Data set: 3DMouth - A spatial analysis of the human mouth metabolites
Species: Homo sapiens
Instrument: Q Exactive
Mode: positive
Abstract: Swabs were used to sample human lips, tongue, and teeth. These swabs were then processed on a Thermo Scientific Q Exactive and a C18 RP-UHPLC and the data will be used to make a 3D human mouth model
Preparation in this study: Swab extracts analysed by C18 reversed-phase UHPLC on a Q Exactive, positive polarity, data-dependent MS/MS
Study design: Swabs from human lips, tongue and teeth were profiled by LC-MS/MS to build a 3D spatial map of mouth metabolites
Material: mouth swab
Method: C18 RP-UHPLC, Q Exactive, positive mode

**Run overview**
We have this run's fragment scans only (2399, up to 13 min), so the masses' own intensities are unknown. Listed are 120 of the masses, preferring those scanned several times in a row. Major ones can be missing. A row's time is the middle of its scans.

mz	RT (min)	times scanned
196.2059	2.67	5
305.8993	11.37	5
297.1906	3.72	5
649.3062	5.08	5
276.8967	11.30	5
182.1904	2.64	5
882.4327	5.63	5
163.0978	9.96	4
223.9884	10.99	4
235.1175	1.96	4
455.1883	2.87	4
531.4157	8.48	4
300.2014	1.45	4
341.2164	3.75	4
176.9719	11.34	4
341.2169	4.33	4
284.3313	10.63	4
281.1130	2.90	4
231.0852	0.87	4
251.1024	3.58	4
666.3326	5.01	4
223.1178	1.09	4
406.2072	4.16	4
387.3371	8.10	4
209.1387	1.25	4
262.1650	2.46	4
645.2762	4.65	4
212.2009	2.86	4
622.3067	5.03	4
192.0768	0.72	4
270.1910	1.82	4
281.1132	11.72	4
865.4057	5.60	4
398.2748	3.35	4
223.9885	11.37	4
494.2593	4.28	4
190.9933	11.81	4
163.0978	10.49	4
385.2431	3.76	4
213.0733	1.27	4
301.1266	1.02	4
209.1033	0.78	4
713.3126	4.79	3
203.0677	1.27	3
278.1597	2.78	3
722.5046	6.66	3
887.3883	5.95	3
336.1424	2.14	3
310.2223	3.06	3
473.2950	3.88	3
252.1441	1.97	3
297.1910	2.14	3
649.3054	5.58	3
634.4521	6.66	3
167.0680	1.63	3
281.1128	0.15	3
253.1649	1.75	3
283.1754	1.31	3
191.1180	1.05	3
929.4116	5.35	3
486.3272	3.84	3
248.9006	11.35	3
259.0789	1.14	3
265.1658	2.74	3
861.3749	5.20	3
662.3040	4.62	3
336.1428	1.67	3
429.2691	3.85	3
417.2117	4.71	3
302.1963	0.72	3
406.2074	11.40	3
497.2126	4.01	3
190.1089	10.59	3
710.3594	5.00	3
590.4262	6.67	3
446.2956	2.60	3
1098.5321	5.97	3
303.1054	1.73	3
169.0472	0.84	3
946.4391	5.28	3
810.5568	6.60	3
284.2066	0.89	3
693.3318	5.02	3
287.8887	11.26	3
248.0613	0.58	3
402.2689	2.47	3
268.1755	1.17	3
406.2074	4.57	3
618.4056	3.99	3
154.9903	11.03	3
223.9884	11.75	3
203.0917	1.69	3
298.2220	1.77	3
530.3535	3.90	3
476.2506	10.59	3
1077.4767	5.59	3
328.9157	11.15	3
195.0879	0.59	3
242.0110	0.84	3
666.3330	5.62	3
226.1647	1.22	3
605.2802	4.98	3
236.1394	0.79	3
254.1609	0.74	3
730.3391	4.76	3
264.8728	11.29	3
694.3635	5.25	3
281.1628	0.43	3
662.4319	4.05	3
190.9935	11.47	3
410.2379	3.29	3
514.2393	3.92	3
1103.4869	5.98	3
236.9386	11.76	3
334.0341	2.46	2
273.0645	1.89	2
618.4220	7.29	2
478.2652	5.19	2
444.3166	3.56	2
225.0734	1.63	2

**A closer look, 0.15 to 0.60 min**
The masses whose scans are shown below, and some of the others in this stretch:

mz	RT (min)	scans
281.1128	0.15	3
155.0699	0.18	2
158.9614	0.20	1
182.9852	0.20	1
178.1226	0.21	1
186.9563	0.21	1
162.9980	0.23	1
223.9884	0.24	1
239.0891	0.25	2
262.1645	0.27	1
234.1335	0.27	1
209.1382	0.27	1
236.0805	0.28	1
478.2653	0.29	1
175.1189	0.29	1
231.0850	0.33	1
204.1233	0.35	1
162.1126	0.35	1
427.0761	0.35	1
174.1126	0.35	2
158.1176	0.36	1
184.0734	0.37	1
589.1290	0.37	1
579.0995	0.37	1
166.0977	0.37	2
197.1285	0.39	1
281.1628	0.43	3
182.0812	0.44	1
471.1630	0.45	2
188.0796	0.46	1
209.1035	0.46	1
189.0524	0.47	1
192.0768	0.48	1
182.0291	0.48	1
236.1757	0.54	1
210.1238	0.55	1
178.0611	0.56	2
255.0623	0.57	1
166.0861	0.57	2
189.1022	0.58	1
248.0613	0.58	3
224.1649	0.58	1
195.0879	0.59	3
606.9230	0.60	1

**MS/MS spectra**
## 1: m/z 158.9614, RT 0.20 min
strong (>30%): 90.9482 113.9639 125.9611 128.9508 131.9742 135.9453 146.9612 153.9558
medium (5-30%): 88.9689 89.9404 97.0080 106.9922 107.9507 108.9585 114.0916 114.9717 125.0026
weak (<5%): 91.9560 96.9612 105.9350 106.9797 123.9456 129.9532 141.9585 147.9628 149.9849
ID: Reads as salt cluster ion.

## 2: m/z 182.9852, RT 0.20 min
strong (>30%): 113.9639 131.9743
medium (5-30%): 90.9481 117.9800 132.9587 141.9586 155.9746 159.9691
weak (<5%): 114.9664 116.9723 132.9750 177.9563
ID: Reads as inorganic or metal-containing ion.

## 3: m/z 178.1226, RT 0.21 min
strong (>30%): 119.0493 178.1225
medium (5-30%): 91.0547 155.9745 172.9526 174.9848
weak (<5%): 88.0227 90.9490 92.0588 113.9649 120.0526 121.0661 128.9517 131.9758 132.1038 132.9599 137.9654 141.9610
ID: Best ion formula, uncertain: C11H16NO+.
Assigned peaks:
  m/z 178.1225 precursor
  m/z 119.0493 C8H7O+ (C3H9N lost)
  m/z 91.0547 C7H7+ (C4H9NO lost)

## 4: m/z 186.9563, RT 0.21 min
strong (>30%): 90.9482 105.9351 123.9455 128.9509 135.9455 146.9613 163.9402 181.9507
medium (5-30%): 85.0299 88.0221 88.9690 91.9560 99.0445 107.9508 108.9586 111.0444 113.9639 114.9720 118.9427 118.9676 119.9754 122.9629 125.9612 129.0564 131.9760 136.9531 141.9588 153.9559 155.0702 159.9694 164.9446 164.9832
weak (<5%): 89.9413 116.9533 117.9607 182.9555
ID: Reads as inorganic or metal-containing ion.

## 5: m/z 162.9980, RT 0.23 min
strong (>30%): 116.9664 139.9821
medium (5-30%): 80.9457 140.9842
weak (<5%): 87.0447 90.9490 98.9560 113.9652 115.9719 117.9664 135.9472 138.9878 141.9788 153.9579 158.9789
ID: Reads as inorganic or metal-containing ion.

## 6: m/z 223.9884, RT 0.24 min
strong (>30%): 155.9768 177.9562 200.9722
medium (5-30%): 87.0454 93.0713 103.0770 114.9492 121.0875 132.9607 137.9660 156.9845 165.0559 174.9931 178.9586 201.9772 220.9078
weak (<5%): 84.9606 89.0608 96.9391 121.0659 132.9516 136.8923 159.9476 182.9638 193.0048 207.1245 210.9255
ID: Reads as inorganic or metal-containing ion.

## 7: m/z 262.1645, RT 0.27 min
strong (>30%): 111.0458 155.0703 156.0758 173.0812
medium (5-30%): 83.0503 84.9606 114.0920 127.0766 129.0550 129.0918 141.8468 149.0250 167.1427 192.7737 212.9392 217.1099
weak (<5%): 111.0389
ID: Best ion formula, uncertain: C12H24NO5+. This scan alone may not settle the call. Much of the strong signal is not assigned to this ion.

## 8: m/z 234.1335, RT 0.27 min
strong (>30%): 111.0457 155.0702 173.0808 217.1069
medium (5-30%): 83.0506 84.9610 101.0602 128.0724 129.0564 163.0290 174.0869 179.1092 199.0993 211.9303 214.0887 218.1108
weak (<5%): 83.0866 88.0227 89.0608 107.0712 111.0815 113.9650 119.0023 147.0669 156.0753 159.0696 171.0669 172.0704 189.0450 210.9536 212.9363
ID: Ion C10H20NO5+, likely [M+NH4]+ of C10H16O5; structure open. Class: Carboxylic acids and derivatives. This scan alone may not settle the call.
Assigned peaks:
  m/z 217.1069 C10H17O5+ (NH3 lost)
  m/z 101.0602 C5H9O2+ (C5H11NO3 lost)
  m/z 89.0608 C4H9O2+ (C6H11NO3 lost)
Candidates for C10H16O5 [M+NH4]+, with the chance of each:
  Lactone G (AA-DEG), O=C1CCCCC(=O)OCCOCCO1 (0.25)
  1,2,7-trioxacyclotridecane-8,13-dione, O=C1CCCCC(=O)OOCCCCO1 (0.03)
  something else (0.72)

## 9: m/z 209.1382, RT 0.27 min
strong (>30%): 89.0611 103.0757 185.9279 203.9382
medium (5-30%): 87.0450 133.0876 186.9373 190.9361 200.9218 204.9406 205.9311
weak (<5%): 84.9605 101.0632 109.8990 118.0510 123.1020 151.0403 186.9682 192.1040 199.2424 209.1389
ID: The ion is C9H21O5+. Much of the strong signal is not assigned to this ion.

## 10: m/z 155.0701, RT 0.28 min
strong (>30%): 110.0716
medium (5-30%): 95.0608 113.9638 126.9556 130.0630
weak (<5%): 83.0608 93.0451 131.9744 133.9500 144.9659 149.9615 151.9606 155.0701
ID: Best ion formula, uncertain: C8H11O3+. This scan alone may not settle the call.

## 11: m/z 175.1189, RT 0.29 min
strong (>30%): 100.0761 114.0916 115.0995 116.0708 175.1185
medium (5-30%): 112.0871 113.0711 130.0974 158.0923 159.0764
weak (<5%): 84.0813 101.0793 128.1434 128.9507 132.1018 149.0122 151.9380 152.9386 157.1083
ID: Tentatively Arginine, NC(N)=NCCCC(N)C(=O)O (C6H14N4O2, [M+H]+). Class: Carboxylic acids and derivatives.
Assigned peaks:
  m/z 175.1185 precursor
  m/z 158.0923 C6H12N3O2+ (NH3 lost)
  m/z 130.0974 C5H12N3O+ (CH3NO lost)
  m/z 116.0708 C5H10NO2+ (CH5N3 lost)
  m/z 113.0711 C5H9N2O+ (CH6N2O lost)
  m/z 112.0871 C5H10N3+ (CH5NO2 lost)
  m/z 100.0761 C5H10NO+ (CH5N3O lost)
Candidates for C6H14N4O2 [M+H]+, with the chance of each:
  Arginine, NC(N)=NCCCC(N)C(=O)O (0.64)
  something else (0.36)

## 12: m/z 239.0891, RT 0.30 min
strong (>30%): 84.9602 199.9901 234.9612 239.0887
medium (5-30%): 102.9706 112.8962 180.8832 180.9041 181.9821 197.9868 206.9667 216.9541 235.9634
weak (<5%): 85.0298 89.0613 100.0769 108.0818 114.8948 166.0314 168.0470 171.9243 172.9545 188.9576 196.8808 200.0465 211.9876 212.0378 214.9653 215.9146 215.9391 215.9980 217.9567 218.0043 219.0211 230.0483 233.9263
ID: The ion is C10H16NaO5+. Another ion of the same compound would help confirm this. Much of the strong signal is not assigned to this ion.

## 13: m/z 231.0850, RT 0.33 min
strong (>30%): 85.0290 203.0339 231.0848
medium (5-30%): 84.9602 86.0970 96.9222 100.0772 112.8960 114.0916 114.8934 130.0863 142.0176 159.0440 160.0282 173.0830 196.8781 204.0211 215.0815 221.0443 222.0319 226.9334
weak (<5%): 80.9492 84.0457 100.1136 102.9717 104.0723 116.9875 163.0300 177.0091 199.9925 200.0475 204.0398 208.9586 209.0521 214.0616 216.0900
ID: Best ion formula, uncertain: C9H12N4NaO2+. Another ion of the same compound would help confirm this. Much of the strong signal is not assigned to this ion.

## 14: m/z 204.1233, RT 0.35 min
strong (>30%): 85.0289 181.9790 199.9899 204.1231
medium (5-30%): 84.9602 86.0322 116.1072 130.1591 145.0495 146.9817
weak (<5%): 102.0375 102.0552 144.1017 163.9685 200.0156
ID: The ion is C9H18NO4+. This scan alone may not settle the call.

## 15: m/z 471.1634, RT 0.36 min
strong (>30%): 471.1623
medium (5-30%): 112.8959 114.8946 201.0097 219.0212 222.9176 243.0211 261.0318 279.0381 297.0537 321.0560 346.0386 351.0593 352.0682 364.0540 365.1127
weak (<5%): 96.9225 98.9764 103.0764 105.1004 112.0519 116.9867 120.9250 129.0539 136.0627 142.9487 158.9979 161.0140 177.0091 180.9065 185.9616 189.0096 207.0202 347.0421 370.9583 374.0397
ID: Best ion formula, uncertain: C20H32KO10+. Another ion of the same compound would help confirm this.

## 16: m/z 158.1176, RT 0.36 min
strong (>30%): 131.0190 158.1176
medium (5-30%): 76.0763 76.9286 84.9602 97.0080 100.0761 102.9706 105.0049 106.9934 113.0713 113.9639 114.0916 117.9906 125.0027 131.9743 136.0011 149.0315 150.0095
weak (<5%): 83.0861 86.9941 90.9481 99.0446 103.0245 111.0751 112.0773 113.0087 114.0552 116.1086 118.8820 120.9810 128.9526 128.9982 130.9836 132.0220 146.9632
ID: Best ion formula, uncertain: C8H16NO2+.

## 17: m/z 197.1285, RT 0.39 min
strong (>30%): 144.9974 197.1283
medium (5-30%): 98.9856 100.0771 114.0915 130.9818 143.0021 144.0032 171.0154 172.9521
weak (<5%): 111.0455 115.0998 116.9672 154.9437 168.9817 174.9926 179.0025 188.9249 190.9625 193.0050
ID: Best ion formula, uncertain: C10H17N2O2+. This scan alone may not settle the call.

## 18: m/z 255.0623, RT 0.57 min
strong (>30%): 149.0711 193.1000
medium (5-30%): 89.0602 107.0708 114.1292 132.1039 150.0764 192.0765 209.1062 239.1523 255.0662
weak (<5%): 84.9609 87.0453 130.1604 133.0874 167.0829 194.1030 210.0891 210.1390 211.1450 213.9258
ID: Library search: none. Formula: undetermined. Small ions: 107.0708 C4H11O3+, 89.0602 C4H9O2+. Possible markers: 89.0602 (polyethylene glycol unit).

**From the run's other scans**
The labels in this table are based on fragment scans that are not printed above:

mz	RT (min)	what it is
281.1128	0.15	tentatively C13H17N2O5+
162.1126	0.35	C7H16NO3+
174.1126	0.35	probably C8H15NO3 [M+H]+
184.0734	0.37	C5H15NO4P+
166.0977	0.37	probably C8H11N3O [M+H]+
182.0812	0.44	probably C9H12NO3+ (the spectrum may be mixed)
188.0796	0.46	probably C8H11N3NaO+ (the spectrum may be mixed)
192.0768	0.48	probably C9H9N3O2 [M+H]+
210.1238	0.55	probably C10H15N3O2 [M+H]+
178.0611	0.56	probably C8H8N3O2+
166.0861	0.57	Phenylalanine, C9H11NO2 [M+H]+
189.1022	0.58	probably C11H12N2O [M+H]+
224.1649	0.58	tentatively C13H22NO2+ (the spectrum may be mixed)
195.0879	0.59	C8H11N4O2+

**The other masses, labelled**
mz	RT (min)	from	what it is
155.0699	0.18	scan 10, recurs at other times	tentatively C8H11O3+ (perhaps background, or a peak's tail)
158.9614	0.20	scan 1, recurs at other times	probably a salt cluster ion (perhaps background, or a peak's tail)
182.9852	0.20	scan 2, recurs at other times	probably an inorganic or metal-containing ion (perhaps background, or a peak's tail)
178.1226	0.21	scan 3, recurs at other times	tentatively C11H16NO+ (perhaps background, or a peak's tail)
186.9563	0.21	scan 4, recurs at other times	probably an inorganic or metal-containing ion (perhaps background, or a peak's tail)
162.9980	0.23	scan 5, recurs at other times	probably an inorganic or metal-containing ion (perhaps background, or a peak's tail)
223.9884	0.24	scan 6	probably an inorganic or metal-containing ion
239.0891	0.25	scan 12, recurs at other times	probably C10H16NaO5+ (the spectrum may be mixed) (perhaps background, or a peak's tail)
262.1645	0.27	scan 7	tentatively C12H24NO5+ (the spectrum may be mixed)
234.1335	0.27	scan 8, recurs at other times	probably C10H16O5 [M+NH4]+ (perhaps background, or a peak's tail)
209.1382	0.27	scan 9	probably C9H21O5+ (the spectrum may be mixed)
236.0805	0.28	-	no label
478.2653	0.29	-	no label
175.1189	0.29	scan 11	tentatively Arginine, C6H14N4O2 [M+H]+
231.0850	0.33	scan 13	tentatively C9H12N4NaO2+ (the spectrum may be mixed)
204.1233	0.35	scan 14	probably C9H18NO4+
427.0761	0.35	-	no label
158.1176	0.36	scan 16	tentatively C8H16NO2+
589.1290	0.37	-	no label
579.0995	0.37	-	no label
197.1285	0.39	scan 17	tentatively C10H17N2O2+
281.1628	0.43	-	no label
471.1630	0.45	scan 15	tentatively C20H32KO10+
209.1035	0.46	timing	probably [M+NH4]+ of the molecule that gives 192.0768 (C9H9N3O2)
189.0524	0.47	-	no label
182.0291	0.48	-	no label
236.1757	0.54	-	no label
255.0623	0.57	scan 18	no label
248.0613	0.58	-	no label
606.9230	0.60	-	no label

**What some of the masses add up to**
- At 0.48 min, 2 masses probably come from one molecule, C9H9N3O2: 192.0768 [M+H]+ and 209.1035 [M+NH4]+.